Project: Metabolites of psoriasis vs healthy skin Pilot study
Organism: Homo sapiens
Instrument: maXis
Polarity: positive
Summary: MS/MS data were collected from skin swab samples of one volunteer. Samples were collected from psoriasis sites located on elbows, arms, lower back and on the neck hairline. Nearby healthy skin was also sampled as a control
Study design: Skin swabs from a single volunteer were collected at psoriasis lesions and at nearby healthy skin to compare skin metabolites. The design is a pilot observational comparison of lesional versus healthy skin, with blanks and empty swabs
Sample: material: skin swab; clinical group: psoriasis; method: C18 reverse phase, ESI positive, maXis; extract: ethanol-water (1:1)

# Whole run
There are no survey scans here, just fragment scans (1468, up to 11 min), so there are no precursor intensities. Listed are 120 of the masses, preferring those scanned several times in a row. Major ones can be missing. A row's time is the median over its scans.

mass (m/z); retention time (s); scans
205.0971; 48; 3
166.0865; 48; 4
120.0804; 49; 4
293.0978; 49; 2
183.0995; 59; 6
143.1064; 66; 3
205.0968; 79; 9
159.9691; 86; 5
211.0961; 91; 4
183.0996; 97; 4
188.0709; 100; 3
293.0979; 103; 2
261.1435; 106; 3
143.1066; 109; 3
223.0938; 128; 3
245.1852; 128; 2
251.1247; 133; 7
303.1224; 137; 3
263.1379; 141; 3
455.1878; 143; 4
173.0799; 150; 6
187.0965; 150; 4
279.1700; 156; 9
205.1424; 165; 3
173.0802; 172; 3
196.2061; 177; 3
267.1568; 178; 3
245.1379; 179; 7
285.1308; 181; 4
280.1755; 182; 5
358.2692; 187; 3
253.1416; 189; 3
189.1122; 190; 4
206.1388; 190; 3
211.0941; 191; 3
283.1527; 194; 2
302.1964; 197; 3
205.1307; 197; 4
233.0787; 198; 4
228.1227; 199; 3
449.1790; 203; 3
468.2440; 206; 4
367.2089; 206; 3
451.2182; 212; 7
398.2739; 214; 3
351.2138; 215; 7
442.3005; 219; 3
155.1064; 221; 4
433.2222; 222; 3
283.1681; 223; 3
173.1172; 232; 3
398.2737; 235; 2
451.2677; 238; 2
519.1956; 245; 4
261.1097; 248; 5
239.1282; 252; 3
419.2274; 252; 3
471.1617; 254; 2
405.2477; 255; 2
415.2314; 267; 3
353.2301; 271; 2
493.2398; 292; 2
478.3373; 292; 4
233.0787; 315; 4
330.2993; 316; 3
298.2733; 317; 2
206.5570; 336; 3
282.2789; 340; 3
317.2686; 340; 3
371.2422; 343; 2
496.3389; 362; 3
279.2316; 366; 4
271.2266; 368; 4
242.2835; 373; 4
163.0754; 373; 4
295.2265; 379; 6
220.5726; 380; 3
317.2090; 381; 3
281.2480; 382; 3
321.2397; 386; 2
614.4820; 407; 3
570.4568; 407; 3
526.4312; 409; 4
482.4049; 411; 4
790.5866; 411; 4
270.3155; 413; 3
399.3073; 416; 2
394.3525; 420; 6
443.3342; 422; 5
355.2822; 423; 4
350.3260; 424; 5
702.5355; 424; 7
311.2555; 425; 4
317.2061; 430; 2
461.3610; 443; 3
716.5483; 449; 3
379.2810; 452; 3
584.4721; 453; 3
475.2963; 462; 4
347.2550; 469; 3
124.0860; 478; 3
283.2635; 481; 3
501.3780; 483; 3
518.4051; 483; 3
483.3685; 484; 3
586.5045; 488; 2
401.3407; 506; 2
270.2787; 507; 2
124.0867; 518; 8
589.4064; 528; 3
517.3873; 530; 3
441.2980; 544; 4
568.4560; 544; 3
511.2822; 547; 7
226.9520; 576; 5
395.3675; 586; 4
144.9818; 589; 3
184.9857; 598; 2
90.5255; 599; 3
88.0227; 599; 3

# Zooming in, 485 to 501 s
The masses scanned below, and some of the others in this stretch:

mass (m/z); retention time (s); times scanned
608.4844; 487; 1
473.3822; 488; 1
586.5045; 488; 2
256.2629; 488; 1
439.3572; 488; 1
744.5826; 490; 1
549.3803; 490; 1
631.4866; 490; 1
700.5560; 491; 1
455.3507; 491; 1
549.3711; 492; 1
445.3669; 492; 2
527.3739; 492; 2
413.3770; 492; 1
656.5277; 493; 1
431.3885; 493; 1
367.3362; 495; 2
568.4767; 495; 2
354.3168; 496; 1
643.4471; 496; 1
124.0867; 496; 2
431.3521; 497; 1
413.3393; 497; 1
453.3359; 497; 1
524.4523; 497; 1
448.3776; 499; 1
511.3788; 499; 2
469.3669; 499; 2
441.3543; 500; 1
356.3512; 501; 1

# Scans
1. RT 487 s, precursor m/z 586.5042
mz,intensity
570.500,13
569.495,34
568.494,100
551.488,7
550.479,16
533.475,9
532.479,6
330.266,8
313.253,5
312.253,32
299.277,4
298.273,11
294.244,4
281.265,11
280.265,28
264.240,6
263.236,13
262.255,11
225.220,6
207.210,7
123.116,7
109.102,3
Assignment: A weak lead: Cer 34:1;O5, C34H67NO6, [M+H]+.
Peaks:
  m/z 123.116 C9H15+
  m/z 207.210 C15H27+
  m/z 263.236 C18H31O+
  m/z 280.265 C18H34NO+
  m/z 298.273 C18H36NO2+
  m/z 312.253 C18H34NO3+
  m/z 533.475 C31H65O6+
  m/z 568.494 C34H66NO5+

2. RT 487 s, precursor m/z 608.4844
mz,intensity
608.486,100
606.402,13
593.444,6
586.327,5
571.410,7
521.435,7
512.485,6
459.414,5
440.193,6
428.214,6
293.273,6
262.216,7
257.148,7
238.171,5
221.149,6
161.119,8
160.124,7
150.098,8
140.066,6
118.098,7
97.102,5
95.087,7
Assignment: Comes out with scan 1, and the two masses fit one molecule, C34H67NO6, as [M+H]+ there and [M+Na]+ here. That would make the ion C34H67NNaO6+.

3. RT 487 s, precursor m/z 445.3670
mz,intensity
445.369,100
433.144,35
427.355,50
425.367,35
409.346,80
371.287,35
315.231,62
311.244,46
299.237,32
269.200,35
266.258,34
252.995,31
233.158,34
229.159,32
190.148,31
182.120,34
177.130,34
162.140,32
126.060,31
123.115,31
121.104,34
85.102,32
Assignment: Tentative composition C29H49O3+. Much of the strong signal is not assigned to this ion.

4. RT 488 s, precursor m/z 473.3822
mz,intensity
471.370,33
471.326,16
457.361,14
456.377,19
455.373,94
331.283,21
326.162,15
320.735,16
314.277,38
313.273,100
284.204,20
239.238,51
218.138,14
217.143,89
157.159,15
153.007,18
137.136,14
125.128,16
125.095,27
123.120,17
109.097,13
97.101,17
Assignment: Composition C27H53O6+; not identified further. A better scan would help confirm this.

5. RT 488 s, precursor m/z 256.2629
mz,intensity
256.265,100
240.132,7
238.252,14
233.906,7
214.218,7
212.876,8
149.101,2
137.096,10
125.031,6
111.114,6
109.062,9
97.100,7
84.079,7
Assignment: Neutral losses: H2O to 238.252.

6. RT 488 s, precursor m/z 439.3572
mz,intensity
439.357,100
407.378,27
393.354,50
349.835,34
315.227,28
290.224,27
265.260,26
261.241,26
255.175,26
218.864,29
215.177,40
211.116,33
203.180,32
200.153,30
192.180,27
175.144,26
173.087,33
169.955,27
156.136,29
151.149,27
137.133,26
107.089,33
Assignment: Tentative composition C30H47O2+. Much of the strong signal is not assigned to this ion.

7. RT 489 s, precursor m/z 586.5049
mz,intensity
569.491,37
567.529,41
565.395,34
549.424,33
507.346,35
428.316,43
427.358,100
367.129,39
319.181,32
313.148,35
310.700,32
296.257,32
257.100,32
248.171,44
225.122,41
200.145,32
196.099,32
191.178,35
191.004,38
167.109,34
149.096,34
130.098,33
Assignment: Tentative composition C34H68NO6+. A better scan would help confirm this. Much of the strong signal is not assigned to this ion.

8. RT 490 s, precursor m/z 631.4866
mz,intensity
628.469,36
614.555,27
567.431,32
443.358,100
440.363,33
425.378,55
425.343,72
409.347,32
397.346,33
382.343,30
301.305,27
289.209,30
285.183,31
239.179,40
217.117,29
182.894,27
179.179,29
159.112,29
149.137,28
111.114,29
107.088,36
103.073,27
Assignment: Unknown.

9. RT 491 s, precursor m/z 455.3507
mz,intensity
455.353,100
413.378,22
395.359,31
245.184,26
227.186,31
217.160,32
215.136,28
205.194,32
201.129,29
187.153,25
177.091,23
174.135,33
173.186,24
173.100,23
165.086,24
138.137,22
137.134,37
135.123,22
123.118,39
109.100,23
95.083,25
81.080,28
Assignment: Tentative composition C30H47O3+. A better scan would help confirm this. Much of the strong signal is not assigned to this ion.

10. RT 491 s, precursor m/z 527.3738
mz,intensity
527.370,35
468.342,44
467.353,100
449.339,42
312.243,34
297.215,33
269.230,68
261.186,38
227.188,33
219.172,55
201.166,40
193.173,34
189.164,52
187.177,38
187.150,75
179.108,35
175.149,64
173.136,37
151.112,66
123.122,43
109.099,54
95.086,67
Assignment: Composition C33H51O5+; not identified further. Much of the strong signal is not assigned to this ion.

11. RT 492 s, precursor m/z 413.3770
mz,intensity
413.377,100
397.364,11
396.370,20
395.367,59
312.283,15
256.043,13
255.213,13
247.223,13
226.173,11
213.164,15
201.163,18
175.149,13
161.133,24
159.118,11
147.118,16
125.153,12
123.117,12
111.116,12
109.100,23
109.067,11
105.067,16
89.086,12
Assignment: Small ions: 161.133 C12H17+, 123.117 C9H15+, 111.116 C8H15+.

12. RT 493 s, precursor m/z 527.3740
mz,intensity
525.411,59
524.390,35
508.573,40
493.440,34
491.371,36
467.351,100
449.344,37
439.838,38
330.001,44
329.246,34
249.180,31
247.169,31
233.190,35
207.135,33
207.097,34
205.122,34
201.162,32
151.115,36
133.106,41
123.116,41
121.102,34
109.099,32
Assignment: Tentative composition C33H51O5+. Much of the strong signal is not assigned to this ion.

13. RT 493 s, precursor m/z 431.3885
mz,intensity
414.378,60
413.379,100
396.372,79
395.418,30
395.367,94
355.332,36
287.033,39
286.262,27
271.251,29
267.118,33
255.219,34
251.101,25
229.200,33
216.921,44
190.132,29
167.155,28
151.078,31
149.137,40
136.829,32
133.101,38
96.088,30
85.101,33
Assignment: Neutral losses: H2O to 413.379, 2 H2O to 395.367. Small ions: 167.155 C10H19N2+, 133.101 C10H13+, 85.101 C6H13+.

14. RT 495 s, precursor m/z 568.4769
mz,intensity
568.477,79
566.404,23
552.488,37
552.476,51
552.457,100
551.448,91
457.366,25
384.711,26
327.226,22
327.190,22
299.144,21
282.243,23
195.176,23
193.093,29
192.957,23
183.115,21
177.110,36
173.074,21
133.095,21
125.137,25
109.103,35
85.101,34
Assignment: Composition C30H66NO8+; not identified further. A better scan would help confirm this.

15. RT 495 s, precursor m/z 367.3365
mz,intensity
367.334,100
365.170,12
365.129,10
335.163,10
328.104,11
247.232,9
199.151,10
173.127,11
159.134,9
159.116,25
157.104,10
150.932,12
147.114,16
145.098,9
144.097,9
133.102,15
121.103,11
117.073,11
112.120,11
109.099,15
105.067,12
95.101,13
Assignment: Tentative composition C27H43+. Much of the strong signal is not assigned to this ion.

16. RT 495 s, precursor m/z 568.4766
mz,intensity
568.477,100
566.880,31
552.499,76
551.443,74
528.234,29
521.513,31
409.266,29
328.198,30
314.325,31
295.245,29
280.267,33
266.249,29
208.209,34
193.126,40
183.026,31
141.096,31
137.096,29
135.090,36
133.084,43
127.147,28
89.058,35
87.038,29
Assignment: Tentative composition C30H66NO8+. A better scan would help confirm this. Much of the strong signal is not assigned to this ion.

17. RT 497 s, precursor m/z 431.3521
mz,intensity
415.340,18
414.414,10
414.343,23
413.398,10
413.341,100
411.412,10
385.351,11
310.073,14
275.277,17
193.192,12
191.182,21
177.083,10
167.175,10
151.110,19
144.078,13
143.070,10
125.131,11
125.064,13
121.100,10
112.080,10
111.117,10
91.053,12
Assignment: Composition C28H47O3+; not identified further. Much of the strong signal is not assigned to this ion.

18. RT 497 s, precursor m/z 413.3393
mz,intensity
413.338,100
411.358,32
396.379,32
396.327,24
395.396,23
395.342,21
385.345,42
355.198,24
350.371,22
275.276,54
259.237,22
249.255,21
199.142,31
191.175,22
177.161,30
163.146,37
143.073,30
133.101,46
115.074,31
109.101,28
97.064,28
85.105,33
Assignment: Neutral losses: CO to 385.345. Small ions: 133.101 C10H13+, 109.101 C8H13+.

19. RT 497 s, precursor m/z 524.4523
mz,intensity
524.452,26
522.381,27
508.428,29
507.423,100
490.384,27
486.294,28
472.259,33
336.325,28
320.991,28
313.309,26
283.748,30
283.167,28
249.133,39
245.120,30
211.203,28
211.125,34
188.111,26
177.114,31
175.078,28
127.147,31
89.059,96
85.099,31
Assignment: Tentative composition C28H62NO7+. A better scan would help confirm this. Much of the strong signal is not assigned to this ion.

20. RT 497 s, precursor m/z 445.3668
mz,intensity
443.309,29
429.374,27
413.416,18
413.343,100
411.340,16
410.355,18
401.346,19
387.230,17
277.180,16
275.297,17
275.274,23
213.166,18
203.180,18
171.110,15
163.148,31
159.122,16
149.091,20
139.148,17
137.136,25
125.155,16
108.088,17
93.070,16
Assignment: Small ions: 163.148 C12H19+, 139.148 C10H19+, 93.070 C7H9+. Candidate ion formulas, none certain: C29H49O3+ 0.37.

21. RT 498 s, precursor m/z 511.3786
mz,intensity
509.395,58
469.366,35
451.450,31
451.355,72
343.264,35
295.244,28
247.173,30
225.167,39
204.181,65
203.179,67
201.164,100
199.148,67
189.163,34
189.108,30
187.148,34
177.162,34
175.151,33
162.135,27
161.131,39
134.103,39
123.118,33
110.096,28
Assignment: Composition C33H51O4+; not identified further.

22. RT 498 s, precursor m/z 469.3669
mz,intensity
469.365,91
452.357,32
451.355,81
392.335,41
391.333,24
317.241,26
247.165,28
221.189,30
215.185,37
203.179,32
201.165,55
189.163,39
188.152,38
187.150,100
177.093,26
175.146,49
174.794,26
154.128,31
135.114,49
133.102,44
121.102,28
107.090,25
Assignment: Tentative composition C31H49O3+. Much of the strong signal is not assigned to this ion.

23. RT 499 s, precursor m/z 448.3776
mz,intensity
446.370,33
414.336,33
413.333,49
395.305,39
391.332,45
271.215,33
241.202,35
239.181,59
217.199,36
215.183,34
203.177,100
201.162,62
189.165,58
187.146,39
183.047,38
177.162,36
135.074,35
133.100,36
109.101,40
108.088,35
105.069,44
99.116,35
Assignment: Small ions: 109.101 C8H13+, 105.069 C8H9+, 99.116 C7H15+.

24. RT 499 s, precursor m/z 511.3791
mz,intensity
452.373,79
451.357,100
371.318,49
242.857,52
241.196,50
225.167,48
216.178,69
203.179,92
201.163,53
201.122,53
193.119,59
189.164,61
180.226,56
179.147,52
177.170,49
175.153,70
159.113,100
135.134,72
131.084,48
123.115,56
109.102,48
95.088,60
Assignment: Composition C33H51O4+; not identified further. Much of the strong signal is not assigned to this ion.

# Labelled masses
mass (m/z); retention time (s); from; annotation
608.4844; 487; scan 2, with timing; probably [M+Na]+ of the molecule that gives 586.5045 (tentatively Cer 34:1;O5)
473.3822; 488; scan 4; probably C27H53O6+
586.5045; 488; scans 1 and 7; tentatively Cer 34:1;O5, C34H67NO6 [M+H]+
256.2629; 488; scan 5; unknown
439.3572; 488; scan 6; tentatively C30H47O2+ (the spectrum may be mixed)
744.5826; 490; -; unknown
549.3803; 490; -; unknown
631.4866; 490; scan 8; unknown
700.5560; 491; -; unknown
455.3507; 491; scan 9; tentatively C30H47O3+ (the spectrum may be mixed)
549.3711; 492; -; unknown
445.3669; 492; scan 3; tentatively C29H49O3+ (the spectrum may be mixed)
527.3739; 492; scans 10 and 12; probably C33H51O5+ (the spectrum may be mixed)
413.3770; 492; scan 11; unknown
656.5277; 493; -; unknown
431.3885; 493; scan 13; unknown
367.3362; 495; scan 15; tentatively C27H43+ (the spectrum may be mixed)
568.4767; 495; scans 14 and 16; probably C30H66NO8+
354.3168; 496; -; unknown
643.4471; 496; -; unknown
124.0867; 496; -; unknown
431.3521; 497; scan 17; probably C28H47O3+ (the spectrum may be mixed)
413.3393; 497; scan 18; unknown
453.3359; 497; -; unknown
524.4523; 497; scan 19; tentatively C28H62NO7+ (the spectrum may be mixed)
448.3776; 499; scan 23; unknown
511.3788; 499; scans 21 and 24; probably C33H51O4+
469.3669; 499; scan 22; tentatively C31H49O3+ (the spectrum may be mixed)
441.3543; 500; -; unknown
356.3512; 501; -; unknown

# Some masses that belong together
- At 488 s, 2 masses probably come from one molecule, tentatively Cer 34:1;O5 (C34H67NO6): 586.5045 [M+H]+ and 608.4844 [M+Na]+.